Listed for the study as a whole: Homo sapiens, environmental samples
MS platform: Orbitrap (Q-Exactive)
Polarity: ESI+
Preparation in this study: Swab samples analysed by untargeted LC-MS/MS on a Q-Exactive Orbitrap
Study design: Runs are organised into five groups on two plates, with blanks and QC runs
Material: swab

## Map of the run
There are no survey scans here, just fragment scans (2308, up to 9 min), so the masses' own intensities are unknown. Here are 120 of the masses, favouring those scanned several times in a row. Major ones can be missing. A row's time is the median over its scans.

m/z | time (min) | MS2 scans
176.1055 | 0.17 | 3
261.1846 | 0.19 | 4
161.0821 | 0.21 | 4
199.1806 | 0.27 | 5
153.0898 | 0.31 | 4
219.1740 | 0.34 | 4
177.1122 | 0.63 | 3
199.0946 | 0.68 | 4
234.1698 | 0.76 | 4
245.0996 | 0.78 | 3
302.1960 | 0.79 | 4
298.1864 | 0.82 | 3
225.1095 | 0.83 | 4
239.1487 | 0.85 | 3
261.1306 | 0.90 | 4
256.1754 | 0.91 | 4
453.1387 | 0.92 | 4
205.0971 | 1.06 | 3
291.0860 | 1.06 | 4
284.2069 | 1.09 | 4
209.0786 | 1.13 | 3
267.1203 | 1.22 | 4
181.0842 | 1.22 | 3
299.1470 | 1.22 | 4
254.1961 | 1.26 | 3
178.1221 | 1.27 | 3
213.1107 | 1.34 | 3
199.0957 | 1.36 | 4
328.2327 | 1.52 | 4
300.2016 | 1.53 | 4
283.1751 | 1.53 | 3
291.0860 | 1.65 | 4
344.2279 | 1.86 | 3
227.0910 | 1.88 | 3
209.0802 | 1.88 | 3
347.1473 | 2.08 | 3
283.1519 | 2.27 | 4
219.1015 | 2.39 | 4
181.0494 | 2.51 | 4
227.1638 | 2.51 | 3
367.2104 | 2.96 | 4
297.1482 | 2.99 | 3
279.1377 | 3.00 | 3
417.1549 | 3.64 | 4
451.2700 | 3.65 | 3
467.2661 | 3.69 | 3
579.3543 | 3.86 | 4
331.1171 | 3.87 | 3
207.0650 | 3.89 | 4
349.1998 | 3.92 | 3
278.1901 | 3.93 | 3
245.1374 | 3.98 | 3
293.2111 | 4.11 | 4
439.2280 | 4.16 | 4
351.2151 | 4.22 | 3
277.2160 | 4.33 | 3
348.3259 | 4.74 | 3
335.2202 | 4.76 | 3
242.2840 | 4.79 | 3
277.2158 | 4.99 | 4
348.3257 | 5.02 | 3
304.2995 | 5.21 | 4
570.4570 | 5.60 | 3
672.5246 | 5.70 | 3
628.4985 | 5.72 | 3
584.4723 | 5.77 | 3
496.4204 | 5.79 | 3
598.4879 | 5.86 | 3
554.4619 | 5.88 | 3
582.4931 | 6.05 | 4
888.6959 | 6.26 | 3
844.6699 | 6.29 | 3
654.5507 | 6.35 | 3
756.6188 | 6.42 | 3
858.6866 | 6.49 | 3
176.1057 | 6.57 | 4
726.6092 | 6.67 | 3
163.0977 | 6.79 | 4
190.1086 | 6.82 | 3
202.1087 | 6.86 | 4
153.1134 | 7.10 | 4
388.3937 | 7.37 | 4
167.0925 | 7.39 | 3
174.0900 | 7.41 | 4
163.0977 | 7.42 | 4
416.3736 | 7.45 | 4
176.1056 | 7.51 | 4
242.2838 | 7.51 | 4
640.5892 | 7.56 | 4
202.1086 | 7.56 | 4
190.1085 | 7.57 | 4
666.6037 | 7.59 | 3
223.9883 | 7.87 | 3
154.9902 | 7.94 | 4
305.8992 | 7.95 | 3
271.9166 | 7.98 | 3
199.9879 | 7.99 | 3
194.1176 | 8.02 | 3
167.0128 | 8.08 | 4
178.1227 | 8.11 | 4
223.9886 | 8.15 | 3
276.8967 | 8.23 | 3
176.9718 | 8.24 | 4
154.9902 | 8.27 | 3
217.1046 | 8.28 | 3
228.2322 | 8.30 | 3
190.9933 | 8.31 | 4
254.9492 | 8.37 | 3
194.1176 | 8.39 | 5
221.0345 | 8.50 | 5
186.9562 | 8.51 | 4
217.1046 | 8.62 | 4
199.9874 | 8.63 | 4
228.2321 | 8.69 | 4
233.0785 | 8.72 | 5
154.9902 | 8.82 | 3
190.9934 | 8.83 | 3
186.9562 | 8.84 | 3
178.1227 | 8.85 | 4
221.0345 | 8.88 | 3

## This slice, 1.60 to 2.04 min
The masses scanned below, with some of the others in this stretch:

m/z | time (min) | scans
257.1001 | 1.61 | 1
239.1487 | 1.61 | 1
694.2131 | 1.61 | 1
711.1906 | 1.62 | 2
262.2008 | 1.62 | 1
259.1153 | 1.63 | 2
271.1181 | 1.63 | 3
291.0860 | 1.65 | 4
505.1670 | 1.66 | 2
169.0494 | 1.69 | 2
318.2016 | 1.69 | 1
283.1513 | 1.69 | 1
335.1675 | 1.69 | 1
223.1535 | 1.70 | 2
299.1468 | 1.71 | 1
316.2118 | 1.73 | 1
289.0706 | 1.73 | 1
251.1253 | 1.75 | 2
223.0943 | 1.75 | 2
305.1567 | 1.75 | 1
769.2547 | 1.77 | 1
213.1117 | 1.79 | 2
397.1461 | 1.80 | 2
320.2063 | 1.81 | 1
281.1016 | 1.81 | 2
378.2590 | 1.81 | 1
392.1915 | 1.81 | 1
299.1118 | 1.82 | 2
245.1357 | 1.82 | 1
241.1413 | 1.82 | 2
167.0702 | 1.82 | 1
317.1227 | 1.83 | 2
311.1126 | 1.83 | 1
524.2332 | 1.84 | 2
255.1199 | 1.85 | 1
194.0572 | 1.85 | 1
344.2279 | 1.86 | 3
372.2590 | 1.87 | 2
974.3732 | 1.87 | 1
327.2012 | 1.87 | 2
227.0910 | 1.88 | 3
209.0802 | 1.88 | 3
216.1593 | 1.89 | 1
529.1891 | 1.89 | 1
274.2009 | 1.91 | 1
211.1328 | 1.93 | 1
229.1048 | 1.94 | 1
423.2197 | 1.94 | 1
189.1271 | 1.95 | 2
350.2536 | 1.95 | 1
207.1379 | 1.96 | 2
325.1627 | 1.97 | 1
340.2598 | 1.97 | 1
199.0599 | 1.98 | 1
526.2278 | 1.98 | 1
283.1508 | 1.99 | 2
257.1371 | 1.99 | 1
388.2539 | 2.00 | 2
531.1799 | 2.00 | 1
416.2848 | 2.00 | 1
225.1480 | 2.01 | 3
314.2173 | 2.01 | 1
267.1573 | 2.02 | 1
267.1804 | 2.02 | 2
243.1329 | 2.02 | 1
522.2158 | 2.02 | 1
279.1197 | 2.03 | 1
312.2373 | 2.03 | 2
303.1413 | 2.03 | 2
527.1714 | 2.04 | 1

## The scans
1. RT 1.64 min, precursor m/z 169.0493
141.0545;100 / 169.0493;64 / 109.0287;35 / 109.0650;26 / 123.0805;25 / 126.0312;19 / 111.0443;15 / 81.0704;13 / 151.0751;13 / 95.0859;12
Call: Composition C8H9O4+; not identified further.
Assigned peaks: 81.0704 C6H9+ loss of C2O4; 109.0287 C6H5O2+ loss of C2H4O2; 111.0443 C6H7O2+ loss of C2H2O2; 126.0312 C6H6O3+•; 141.0545 C7H9O3+ loss of CO; 169.0493 C8H9O4+ precursor

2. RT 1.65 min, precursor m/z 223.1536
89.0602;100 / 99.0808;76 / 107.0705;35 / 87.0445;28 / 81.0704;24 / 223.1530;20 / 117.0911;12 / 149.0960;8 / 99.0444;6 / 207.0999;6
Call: Composition C10H23O5+; not identified further.
Assigned peaks: 81.0704 C6H9+; 87.0445 C4H7O2+; 89.0602 C4H9O2+; 99.0444 C5H7O2+; 99.0808 C6H11O+; 107.0705 C4H11O3+; 117.0911 C6H13O2+; 223.1530 C10H23O5+ precursor

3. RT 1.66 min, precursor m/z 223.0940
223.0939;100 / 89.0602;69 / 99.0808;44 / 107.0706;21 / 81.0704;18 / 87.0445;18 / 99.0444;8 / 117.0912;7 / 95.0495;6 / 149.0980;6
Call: Tentative composition C10H16NaO4+. This scan alone may not settle the call.
Assigned peaks: 81.0704 C6H9+; 87.0445 C4H7O2+; 89.0602 C4H9O2+; 95.0495 C6H7O+; 99.0444 C5H7O2+; 99.0808 C6H11O+; 107.0706 C4H11O3+; 117.0912 C6H13O2+; 223.0939 C10H16NaO4+ precursor

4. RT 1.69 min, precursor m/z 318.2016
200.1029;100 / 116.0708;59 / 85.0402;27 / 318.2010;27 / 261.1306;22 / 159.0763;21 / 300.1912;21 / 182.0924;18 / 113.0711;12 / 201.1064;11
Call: Tentative composition C14H28N3O5+.
Assigned peaks: 85.0402 C3H5N2O+; 113.0711 C5H9N2O+; 116.0708 C5H10NO2+; 159.0763 C6H11N2O3+; 200.1029 C8H14N3O3+; 300.1912 C14H26N3O4+ loss of H2O; 318.2010 C14H28N3O5+ precursor

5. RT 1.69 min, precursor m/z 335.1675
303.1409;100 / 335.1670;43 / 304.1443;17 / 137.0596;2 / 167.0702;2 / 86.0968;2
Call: C13H28NaO8+; most likely C13H28O8 as [M+Na]+. No structure assigned. This ion alone may not settle the call.
Assigned peaks: 303.1409 C12H24NaO7+ loss of CH4O; 335.1670 C13H28NaO8+ precursor

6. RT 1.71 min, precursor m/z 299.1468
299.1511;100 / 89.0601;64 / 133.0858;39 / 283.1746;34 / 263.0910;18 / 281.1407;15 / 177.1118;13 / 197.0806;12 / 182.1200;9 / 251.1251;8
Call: Low-mass fragments fit 89.0601 C4H9O2+. Commonly read as 89.0601 (polyethylene glycol unit), though other structures fit.

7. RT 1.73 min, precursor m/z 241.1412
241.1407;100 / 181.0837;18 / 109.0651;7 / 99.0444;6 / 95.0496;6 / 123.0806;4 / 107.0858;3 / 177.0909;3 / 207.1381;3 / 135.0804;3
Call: Tentative composition C11H22NaO4+. This scan alone may not settle the call.
Assigned peaks: 95.0496 C6H7O+; 99.0444 C5H7O2+; 107.0858 C8H11+; 109.0651 C7H9O+; 123.0806 C8H11O+; 135.0804 C9H11O+; 181.0837 C8H14NaO3+ loss of C3H8O; 241.1407 C11H22NaO4+ precursor

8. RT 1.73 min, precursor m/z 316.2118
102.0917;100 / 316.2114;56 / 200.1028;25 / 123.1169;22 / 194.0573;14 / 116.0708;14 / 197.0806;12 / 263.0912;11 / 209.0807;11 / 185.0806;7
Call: C16H30NO5+; most likely C16H29NO5 as [M+H]+. No structure assigned.
Ranked candidates for C16H29NO5 [M+H]+: COC(=O)CCC(=O)OCCN1C(C)(C)CC(O)CC1(C)C, p=13%; other, p=87%
Assigned peaks: 102.0917 C5H12NO+; 116.0708 C5H10NO2+; 123.1169 C9H15+; 185.0806 C9H13O4+; 316.2114 C16H30NO5+ precursor

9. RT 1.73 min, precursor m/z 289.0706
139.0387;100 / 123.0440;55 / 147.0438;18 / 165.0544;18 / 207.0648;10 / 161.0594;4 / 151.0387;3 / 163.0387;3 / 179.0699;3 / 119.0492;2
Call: Composition C15H13O6+; not identified further.
Assigned peaks: 123.0440 C7H7O2+; 139.0387 C7H7O3+; 147.0438 C9H7O2+; 161.0594 C10H9O2+; 165.0544 C9H9O3+; 207.0648 C11H11O4+ loss of C4H2O2

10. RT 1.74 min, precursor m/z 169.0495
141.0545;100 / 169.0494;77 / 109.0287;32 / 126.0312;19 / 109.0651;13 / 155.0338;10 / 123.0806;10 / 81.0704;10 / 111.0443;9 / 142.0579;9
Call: Composition C8H9O4+; not identified further.
Assigned peaks: 81.0704 C6H9+ loss of C2O4; 109.0287 C6H5O2+ loss of C2H4O2; 111.0443 C6H7O2+ loss of C2H2O2; 126.0312 C6H6O3+•; 141.0545 C7H9O3+ loss of CO; 155.0338 C7H7O4+ loss of CH2; 169.0494 C8H9O4+ precursor

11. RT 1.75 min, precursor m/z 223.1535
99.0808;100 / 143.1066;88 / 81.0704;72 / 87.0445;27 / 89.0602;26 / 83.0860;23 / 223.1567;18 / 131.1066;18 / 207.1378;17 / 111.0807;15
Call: C10H23O5+; most likely C10H22O5 as [M+H]+. No structure assigned.
Assigned peaks: 81.0704 C6H9+; 83.0860 C6H11+; 87.0445 C4H7O2+; 89.0602 C4H9O2+; 99.0808 C6H11O+; 111.0807 C7H11O+; 131.1066 C7H15O2+ loss of C3H8O3; 143.1066 C8H15O2+; 223.1567 C10H23O5+ precursor

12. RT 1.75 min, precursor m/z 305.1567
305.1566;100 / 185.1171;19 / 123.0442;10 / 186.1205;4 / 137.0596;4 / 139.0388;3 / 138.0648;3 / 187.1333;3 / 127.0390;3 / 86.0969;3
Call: Low-mass fragments fit 123.0442 C7H7O2+, 86.0969 C5H12N+.

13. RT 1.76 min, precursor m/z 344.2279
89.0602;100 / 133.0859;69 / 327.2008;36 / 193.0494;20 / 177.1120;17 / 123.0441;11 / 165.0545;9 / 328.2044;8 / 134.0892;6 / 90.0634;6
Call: [M+NH4]+ of C14H30O8, probably heptaethylene glycol, OCCOCCOCCOCCOCCOCCOCCO.
Ranked candidates for C14H30O8 [M+NH4]+: heptaethylene glycol, OCCOCCOCCOCCOCCOCCOCCO, p=80%; other, p=20%
Assigned peaks: 89.0602 C4H9O2+ from *CCOCCO; 123.0441 C7H7O2+; 165.0545 C9H9O3+; 177.1120 C8H17O4+ from *CCOCCOCCOCCO; 327.2008 C14H31O8+ loss of NH3

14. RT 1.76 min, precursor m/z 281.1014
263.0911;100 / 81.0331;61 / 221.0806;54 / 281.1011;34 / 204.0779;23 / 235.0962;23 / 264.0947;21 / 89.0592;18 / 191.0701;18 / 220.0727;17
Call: Composition C14H17O6+; not identified further.
Assigned peaks: 81.0331 C5H5O+; 89.0592 C4H9O2+; 191.0701 C11H11O3+ loss of C3H6O3; 204.0779 C12H12O3+•; 220.0727 C12H12O4+•; 221.0806 C12H13O4+ loss of C2H4O2; 235.0962 C13H15O4+ loss of CH2O2; 263.0911 C14H15O5+ loss of H2O; 281.1011 C14H17O6+ precursor

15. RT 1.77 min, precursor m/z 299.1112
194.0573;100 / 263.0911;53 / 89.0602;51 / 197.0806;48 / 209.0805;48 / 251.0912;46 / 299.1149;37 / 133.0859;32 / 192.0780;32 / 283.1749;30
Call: Composition C14H19O7+; not identified further.
Assigned peaks: 89.0602 C4H9O2+; 192.0780 C11H12O3+•; 194.0573 C10H10O4+•; 197.0806 C10H13O4+; 209.0805 C11H13O4+ loss of C3H6O3; 251.0912 C13H15O5+ loss of CH4O2; 263.0911 C14H15O5+ loss of 2 H2O; 299.1149 C14H19O7+ precursor

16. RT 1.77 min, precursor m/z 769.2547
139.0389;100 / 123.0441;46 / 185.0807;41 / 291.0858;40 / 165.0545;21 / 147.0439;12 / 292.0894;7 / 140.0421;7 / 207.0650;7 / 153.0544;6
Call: Tentative composition C35H45O19+.
Assigned peaks: 123.0441 C7H7O2+; 139.0389 C7H7O3+; 147.0439 C9H7O2+; 153.0544 C8H9O3+; 165.0545 C9H9O3+; 185.0807 C9H13O4+; 207.0650 C11H11O4+; 291.0858 C15H15O6+

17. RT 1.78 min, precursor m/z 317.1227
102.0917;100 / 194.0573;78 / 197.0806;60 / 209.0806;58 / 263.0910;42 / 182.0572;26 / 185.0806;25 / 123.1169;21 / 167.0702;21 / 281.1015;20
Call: C14H21O8+; most likely C14H20O8 as [M+H]+. No structure assigned.
Assigned peaks: 123.1169 C9H15+; 167.0702 C9H11O3+; 182.0572 C9H10O4+•; 185.0806 C9H13O4+; 194.0573 C10H10O4+•; 197.0806 C10H13O4+; 209.0806 C11H13O4+; 263.0910 C14H15O5+ loss of 3 H2O; 281.1015 C14H17O6+ loss of 2 H2O

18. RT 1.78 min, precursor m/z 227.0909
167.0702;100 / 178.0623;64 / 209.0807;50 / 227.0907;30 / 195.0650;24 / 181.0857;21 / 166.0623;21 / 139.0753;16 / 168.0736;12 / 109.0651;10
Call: Composition C11H15O5+; not identified further. May be an in-source fragment.
Assigned peaks: 109.0651 C7H9O+; 139.0753 C8H11O2+ loss of C3H4O3; 166.0623 C9H10O3+•; 167.0702 C9H11O3+ loss of C2H4O2; 178.0623 C10H10O3+•; 181.0857 C10H13O3+ loss of CH2O2; 195.0650 C10H11O4+ loss of CH4O; 209.0807 C11H13O4+ loss of H2O; 227.0907 C11H15O5+ precursor

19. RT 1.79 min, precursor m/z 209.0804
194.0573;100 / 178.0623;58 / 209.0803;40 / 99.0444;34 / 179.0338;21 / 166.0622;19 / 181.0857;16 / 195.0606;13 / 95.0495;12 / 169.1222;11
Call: Composition C11H13O4+; not identified further. May be an in-source fragment.
Assigned peaks: 95.0495 C6H7O+; 99.0444 C5H7O2+; 166.0622 C9H10O3+•; 178.0623 C10H10O3+•; 179.0338 C9H7O4+ loss of C2H6; 181.0857 C10H13O3+ loss of CO; 194.0573 C10H10O4+•; 209.0803 C11H13O4+ precursor

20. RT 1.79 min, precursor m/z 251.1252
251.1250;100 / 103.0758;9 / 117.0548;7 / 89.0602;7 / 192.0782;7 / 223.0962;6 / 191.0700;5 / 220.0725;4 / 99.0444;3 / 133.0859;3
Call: Tentative composition C12H20NaO4+.

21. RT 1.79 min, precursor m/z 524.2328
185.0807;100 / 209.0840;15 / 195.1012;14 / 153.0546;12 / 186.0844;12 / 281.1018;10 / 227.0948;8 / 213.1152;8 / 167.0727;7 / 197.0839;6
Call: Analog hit: Kelampayoside A | COc1cc(OC2OC(COC3OCC(O)(CO)C3O)C(O)C(O)C2O)cc(OC)c1OC | [M+NH4]+ | delta +28.0313 | +C2H4. Ion C22H38NO13+, neutral C22H34O13. The scaffold is a hypothesis.
Assigned peaks: 153.0546 C8H9O3+; 185.0807 C9H13O4+; 195.1012 C11H15O3+; 209.0840 C14H11NO+•; 281.1018 C14H17O6+

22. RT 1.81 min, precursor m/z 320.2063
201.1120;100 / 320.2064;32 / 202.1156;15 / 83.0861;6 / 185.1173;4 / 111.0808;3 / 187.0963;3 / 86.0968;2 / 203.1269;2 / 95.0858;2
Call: Tentative composition C15H30NO6+. This ion alone may not settle the call.
Assigned peaks: 83.0861 C6H11+; 201.1120 C10H17O4+; 320.2064 C15H30NO6+ precursor

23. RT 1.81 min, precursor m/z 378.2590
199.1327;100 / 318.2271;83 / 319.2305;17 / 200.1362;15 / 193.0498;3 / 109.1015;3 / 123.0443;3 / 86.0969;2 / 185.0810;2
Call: Ranked ion formulas (unconfirmed): C17H36N3O6+ 0.11.

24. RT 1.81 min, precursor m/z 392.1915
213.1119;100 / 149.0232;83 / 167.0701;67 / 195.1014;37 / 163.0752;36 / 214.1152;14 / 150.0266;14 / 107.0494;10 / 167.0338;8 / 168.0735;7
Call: [M+NH4]+ of C17H26O9; a weak lead is Dihydrosyringin, COc1cc(CCCO)cc(OC)c1OC1OC(CO)C(O)C(O)C1O or something close to it.
Assigned peaks: 107.0494 C7H7O+; 149.0232 C8H5O3+; 163.0752 C10H11O2+; 167.0338 C8H7O4+; 167.0701 C9H11O3+; 195.1014 C11H15O3+; 213.1119 C11H17O4+

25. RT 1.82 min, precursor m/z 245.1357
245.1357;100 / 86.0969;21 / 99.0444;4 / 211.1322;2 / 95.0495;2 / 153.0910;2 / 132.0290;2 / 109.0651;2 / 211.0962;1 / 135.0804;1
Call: Unassigned.

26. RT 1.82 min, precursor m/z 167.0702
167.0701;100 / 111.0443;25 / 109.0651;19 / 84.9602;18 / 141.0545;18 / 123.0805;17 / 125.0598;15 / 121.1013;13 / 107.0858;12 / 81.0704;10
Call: Composition C9H11O3+; not identified further.
Assigned peaks: 81.0704 C6H9+ loss of C3H2O3; 109.0651 C7H9O+ loss of C2H2O2; 111.0443 C6H7O2+ loss of C3H4O; 123.0805 C8H11O+ loss of CO2; 125.0598 C7H9O2+ loss of C2H2O; 141.0545 C7H9O3+ loss of C2H2; 167.0701 C9H11O3+ precursor

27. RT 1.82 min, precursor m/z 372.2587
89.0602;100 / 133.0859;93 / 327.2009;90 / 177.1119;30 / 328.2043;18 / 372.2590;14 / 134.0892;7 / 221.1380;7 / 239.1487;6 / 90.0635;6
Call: C16H38NO8+; most likely C16H34O8 as [M+NH4]+. No structure assigned.
Ranked candidates for C16H34O8 [M+NH4]+: CCOCCOCCOCCOCCOCCOCCOCCO, p=20%; other, p=80%
Assigned peaks: 89.0602 C4H9O2+; 177.1119 C8H17O4+; 239.1487 C10H23O6+; 327.2009 C14H31O8+ loss of C2H7N; 372.2590 C16H38NO8+ precursor

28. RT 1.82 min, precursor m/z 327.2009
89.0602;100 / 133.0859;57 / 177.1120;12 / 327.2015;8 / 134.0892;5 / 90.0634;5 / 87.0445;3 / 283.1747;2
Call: Elutes with scan 13, and together they fit one molecule, C14H30O8, as [M+NH4]+ there and [M+H]+ here. So this ion is probably C14H31O8+.
Assigned peaks: 89.0602 C4H9O2+; 177.1120 C8H17O4+; 327.2015 C14H31O8+ precursor

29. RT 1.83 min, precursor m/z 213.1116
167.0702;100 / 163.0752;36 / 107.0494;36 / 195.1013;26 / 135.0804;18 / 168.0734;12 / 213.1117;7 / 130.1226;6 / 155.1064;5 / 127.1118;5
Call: Composition C11H17O4+; not identified further.
Assigned peaks: 107.0494 C7H7O+; 127.1118 C8H15O+ loss of C3H2O3; 135.0804 C9H11O+ loss of C2H6O3; 155.1064 C9H15O2+ loss of C2H2O2; 163.0752 C10H11O2+; 167.0702 C9H11O3+ loss of C2H6O; 195.1013 C11H15O3+ loss of H2O; 213.1117 C11H17O4+ precursor

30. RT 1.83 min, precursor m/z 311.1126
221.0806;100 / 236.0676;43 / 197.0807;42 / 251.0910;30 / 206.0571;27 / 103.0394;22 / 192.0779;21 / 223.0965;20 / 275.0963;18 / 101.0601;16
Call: Composition C15H19O7+; not identified further.
Assigned peaks: 101.0601 C5H9O2+; 103.0394 C4H7O3+; 192.0779 C11H12O3+•; 197.0807 C10H13O4+; 206.0571 C11H10O4+•; 221.0806 C12H13O4+ loss of C3H6O3; 223.0965 C12H15O4+ loss of C3H4O3; 236.0676 C12H12O5+•; 251.0910 C13H15O5+ loss of C2H4O2

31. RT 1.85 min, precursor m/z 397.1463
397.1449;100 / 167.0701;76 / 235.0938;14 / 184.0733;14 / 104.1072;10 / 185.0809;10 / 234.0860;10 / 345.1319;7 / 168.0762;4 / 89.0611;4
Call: Comes out with scan 24, and together they fit one molecule, C17H26O9, as [M+NH4]+ there and [M+Na]+ here. From this scan alone: Precursor loses C6H10O5 to 235.0938. Low-mass fragments fit 104.1072 C5H14NO+.

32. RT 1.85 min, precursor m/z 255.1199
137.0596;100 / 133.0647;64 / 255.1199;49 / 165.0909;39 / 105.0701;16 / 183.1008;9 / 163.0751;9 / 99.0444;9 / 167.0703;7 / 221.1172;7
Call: Tentative composition C11H20NaO5+. This ion alone may not settle the call.
Assigned peaks: 99.0444 C5H7O2+; 105.0701 C8H9+; 133.0647 C9H9O+; 137.0596 C8H9O2+; 163.0751 C10H11O2+; 165.0909 C10H13O2+; 167.0703 C9H11O3+; 183.1008 C10H15O3+; 255.1199 C11H20NaO5+ precursor

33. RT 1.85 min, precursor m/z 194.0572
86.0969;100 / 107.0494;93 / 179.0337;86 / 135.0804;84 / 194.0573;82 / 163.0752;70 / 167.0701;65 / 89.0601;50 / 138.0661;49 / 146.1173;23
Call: Low-mass fragments fit 138.0661 C6H8N3O+, 89.0601 C4H9O2+, 86.0969 C5H12N+. Commonly read as 89.0601 (polyethylene glycol unit), 86.0969 (leucine or isoleucine immonium), though other structures fit. Ranked ion formulas (unconfirmed): C6H13NO4P+ 0.12.

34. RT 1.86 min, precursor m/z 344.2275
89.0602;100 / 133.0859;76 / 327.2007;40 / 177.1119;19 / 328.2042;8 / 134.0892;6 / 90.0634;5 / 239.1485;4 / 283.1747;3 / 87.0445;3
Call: C14H30O8, seen as [M+NH4]+; assigned to heptaethylene glycol, OCCOCCOCCOCCOCCOCCOCCO. Class: Organooxygen compounds.
Ranked candidates for C14H30O8 [M+NH4]+: heptaethylene glycol, OCCOCCOCCOCCOCCOCCOCCO, p=96%; other, p=4%
Assigned peaks: 89.0602 C4H9O2+ from *CCOCCO; 177.1119 C8H17O4+ from *CCOCCOCCOCCO; 327.2007 C14H31O8+ loss of NH3

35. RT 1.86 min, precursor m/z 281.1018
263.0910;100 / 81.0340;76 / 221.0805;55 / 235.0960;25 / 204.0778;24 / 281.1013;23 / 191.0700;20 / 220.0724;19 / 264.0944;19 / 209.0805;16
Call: Comes out with scan 17, and together they fit one molecule, C14H20O8, as [M+H]+ there and [M+H-2H2O]+ here. That would make the ion C14H17O6+.
Assigned peaks: 81.0340 C5H5O+; 191.0700 C11H11O3+ loss of C3H6O3; 204.0778 C12H12O3+•; 209.0805 C11H13O4+ loss of C3H4O2; 220.0724 C12H12O4+•; 221.0805 C12H13O4+ loss of C2H4O2; 235.0960 C13H15O4+ loss of CH2O2; 263.0910 C14H15O5+ loss of H2O; 281.1013 C14H17O6+ precursor

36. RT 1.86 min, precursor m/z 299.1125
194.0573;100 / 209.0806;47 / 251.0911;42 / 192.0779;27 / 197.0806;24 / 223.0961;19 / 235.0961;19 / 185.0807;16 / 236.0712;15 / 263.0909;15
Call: Comes out with scan 17, and together they fit one molecule, C14H20O8, as [M+H]+ there and [M+H-H2O]+ here. That would make the ion C14H19O7+.
Assigned peaks: 185.0807 C9H13O4+; 192.0779 C11H12O3+•; 194.0573 C10H10O4+•; 197.0806 C10H13O4+; 209.0806 C11H13O4+ loss of C3H6O3; 223.0961 C12H15O4+ loss of C2H4O3; 235.0961 C13H15O4+ loss of CH2O2 + H2O; 251.0911 C13H15O5+ loss of CH4O2; 263.0909 C14H15O5+ loss of 2 H2O

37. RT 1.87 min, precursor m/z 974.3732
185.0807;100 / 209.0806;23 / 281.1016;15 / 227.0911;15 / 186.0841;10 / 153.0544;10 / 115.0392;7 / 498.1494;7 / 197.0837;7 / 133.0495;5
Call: Tentative composition C40H64NO26+.
Assigned peaks: 115.0392 C5H7O3+; 133.0495 C5H9O4+; 153.0544 C8H9O3+; 185.0807 C9H13O4+; 209.0806 C11H13O4+; 227.0911 C11H15O5+; 281.1016 C14H17O6+; 498.1494 C36H20NO2+

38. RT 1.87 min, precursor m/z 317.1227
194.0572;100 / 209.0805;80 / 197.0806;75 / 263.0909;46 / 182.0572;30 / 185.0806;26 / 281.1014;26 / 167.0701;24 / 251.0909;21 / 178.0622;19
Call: C14H21O8+; most likely C14H20O8 as [M+H]+. No structure assigned.
Assigned peaks: 167.0701 C9H11O3+; 178.0622 C10H10O3+•; 182.0572 C9H10O4+•; 185.0806 C9H13O4+; 194.0572 C10H10O4+•; 197.0806 C10H13O4+; 209.0805 C11H13O4+; 251.0909 C13H15O5+; 263.0909 C14H15O5+ loss of 3 H2O; 281.1014 C14H17O6+ loss of 2 H2O

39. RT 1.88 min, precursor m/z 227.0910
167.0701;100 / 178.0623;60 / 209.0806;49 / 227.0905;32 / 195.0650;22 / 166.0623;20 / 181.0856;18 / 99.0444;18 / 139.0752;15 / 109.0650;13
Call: Composition C11H15O5+; not identified further.
Assigned peaks: 99.0444 C5H7O2+; 109.0650 C7H9O+; 139.0752 C8H11O2+ loss of C3H4O3; 166.0623 C9H10O3+•; 167.0701 C9H11O3+ loss of C2H4O2; 178.0623 C10H10O3+•; 181.0856 C10H13O3+ loss of CH2O2; 195.0650 C10H11O4+ loss of CH4O; 209.0806 C11H13O4+ loss of H2O; 227.0905 C11H15O5+ precursor

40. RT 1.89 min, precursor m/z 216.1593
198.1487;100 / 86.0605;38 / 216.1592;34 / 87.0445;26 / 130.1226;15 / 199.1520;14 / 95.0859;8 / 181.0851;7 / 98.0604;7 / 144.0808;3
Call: Composition C11H22NO3+; not identified further.
Assigned peaks: 86.0605 C4H8NO+; 87.0445 C4H7O2+; 95.0859 C7H11+; 98.0604 C5H8NO+; 130.1226 C7H16NO+ loss of C4H6O2; 198.1487 C11H20NO2+ loss of H2O; 216.1592 C11H22NO3+ precursor

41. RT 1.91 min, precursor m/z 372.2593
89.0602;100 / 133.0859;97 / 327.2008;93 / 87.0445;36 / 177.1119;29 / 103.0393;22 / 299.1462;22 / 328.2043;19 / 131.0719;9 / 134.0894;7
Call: C16H38NO8+; most likely C16H34O8 as [M+NH4]+. No structure assigned.
Assigned peaks: 87.0445 C4H7O2+; 89.0602 C4H9O2+; 103.0393 C4H7O3+; 177.1119 C8H17O4+; 327.2008 C14H31O8+ loss of C2H7N

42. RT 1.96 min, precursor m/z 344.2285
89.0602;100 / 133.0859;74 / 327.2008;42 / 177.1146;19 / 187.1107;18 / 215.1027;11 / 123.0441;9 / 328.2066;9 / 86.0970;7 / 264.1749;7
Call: C14H30O8, seen as [M+NH4]+; assigned to heptaethylene glycol, OCCOCCOCCOCCOCCOCCOCCO. Class: Organooxygen compounds.
Ranked candidates for C14H30O8 [M+NH4]+: heptaethylene glycol, OCCOCCOCCOCCOCCOCCOCCO, p=92%; other, p=8%
Assigned peaks: 89.0602 C4H9O2+ from *CCOCCO; 123.0441 C7H7O2+; 177.1146 C11H15NO+•; 327.2008 C14H31O8+ loss of NH3

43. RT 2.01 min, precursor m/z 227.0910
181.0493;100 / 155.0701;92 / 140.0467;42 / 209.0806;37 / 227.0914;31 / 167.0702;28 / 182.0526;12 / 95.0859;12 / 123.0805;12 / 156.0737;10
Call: C11H15O5+; most likely C11H14O5 as [M+H]+. No structure assigned.
Ranked candidates for C11H14O5 [M+H]+: COc1cc(C(=O)CCO)cc(OC)c1O, p=40%; other, p=60%
Assigned peaks: 95.0859 C7H11+; 123.0805 C8H11O+; 140.0467 C7H8O3+•; 155.0701 C8H11O3+ loss of C3H4O2; 167.0702 C9H11O3+ loss of C2H4O2; 181.0493 C9H9O4+ loss of C2H6O; 209.0806 C11H13O4+ loss of H2O; 227.0914 C11H15O5+ precursor

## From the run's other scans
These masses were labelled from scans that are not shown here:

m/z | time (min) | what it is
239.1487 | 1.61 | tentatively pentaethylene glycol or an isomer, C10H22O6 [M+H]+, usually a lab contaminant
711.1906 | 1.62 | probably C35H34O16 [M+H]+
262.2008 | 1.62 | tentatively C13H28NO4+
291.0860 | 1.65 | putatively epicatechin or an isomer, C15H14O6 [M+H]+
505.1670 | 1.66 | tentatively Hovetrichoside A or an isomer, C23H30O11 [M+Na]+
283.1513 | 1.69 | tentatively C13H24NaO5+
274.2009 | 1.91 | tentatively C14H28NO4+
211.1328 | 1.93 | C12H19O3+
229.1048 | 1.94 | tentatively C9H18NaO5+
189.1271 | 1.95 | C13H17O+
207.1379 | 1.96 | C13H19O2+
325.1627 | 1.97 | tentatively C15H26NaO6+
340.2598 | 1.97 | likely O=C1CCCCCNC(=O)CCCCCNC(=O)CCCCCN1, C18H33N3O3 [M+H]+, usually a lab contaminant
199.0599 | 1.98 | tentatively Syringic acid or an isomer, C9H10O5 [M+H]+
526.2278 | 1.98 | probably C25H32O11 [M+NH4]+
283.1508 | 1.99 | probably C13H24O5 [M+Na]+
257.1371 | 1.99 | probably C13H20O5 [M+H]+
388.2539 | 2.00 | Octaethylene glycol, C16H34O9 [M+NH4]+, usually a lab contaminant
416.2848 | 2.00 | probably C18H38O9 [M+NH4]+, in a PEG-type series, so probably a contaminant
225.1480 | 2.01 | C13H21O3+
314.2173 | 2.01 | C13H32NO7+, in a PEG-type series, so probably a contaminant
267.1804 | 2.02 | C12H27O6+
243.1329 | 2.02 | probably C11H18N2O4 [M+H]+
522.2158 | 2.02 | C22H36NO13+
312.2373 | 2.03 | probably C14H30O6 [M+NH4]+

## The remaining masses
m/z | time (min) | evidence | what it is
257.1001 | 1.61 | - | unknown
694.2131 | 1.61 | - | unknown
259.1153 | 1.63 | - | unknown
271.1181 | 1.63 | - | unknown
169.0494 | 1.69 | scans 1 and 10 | C8H9O4+
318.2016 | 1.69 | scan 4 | tentatively C14H28N3O5+
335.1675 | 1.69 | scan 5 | probably C13H28O8 [M+Na]+
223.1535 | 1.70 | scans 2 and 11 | probably C10H22O5 [M+H]+
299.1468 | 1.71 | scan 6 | unknown
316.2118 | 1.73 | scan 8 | probably C16H29NO5 [M+H]+
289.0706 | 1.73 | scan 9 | C15H13O6+
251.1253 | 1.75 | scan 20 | tentatively C12H20NaO4+
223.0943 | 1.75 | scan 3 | tentatively C10H16NaO4+
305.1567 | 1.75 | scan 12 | unknown
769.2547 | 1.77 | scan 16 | tentatively C35H45O19+
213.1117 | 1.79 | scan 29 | C11H17O4+
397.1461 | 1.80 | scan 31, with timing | probably [M+Na]+ of the molecule that gives 392.1915 (tentatively Dihydrosyringin or an isomer)
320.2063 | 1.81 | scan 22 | tentatively C15H30NO6+
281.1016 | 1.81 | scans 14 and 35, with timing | probably [M+H-2H2O]+ of the molecule that gives 317.1227 (C14H20O8)
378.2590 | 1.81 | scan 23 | unknown
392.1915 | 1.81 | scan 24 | tentatively Dihydrosyringin or an isomer, C17H26O9 [M+NH4]+
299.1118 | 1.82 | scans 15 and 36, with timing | probably [M+H-H2O]+ of the molecule that gives 317.1227 (C14H20O8)
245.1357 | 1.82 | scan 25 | unknown
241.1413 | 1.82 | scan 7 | tentatively C11H22NaO4+
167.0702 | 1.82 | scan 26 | C9H11O3+
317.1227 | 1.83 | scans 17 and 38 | probably C14H20O8 [M+H]+
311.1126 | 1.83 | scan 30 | C15H19O7+
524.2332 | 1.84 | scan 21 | probably C22H34O13 [M+NH4]+
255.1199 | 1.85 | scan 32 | tentatively C11H20NaO5+
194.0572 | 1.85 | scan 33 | unknown
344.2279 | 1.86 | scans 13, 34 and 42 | likely heptaethylene glycol, C14H30O8 [M+NH4]+, usually a lab contaminant
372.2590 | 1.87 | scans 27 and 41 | probably C16H34O8 [M+NH4]+, in a PEG-type series, so probably a contaminant
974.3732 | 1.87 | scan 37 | tentatively C40H64NO26+
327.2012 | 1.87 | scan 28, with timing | probably [M+H]+ of the molecule that gives 344.2279 (likely heptaethylene glycol), usually a lab contaminant
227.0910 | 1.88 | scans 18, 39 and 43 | probably C11H14O5 [M+H]+
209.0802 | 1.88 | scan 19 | C11H13O4+
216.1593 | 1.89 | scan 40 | C11H22NO3+
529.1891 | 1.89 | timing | probably [M+Na]+ of the molecule that gives 524.2332 (C22H34O13)
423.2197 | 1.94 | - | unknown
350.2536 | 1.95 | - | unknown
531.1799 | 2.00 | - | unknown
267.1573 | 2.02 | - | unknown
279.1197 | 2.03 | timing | probably [M+Na]+ of the molecule that gives 257.1371 (C13H20O5)
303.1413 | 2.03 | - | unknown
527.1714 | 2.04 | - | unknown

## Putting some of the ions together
- At 1.81 min, 2 masses probably come from one molecule, tentatively Dihydrosyringin or an isomer (C17H26O9): 392.1915 [M+NH4]+ and 397.1461 [M+Na]+.
- At 1.83 min, 3 masses probably come from one molecule, C14H20O8: 317.1227 [M+H]+, 299.1118 [M+H-H2O]+ and 281.1016 [M+H-2H2O]+.
- At 1.84 min, 2 masses probably come from one molecule, C22H34O13: 524.2332 [M+NH4]+ and 529.1891 [M+Na]+.
- At 1.86 min, 2 masses probably come from one molecule, likely heptaethylene glycol (C14H30O8), usually a lab contaminant: 344.2279 [M+NH4]+ and 327.2012 [M+H]+.
- At 1.99 min, 2 masses probably come from one molecule, C13H20O5: 257.1371 [M+H]+ and 279.1197 [M+Na]+.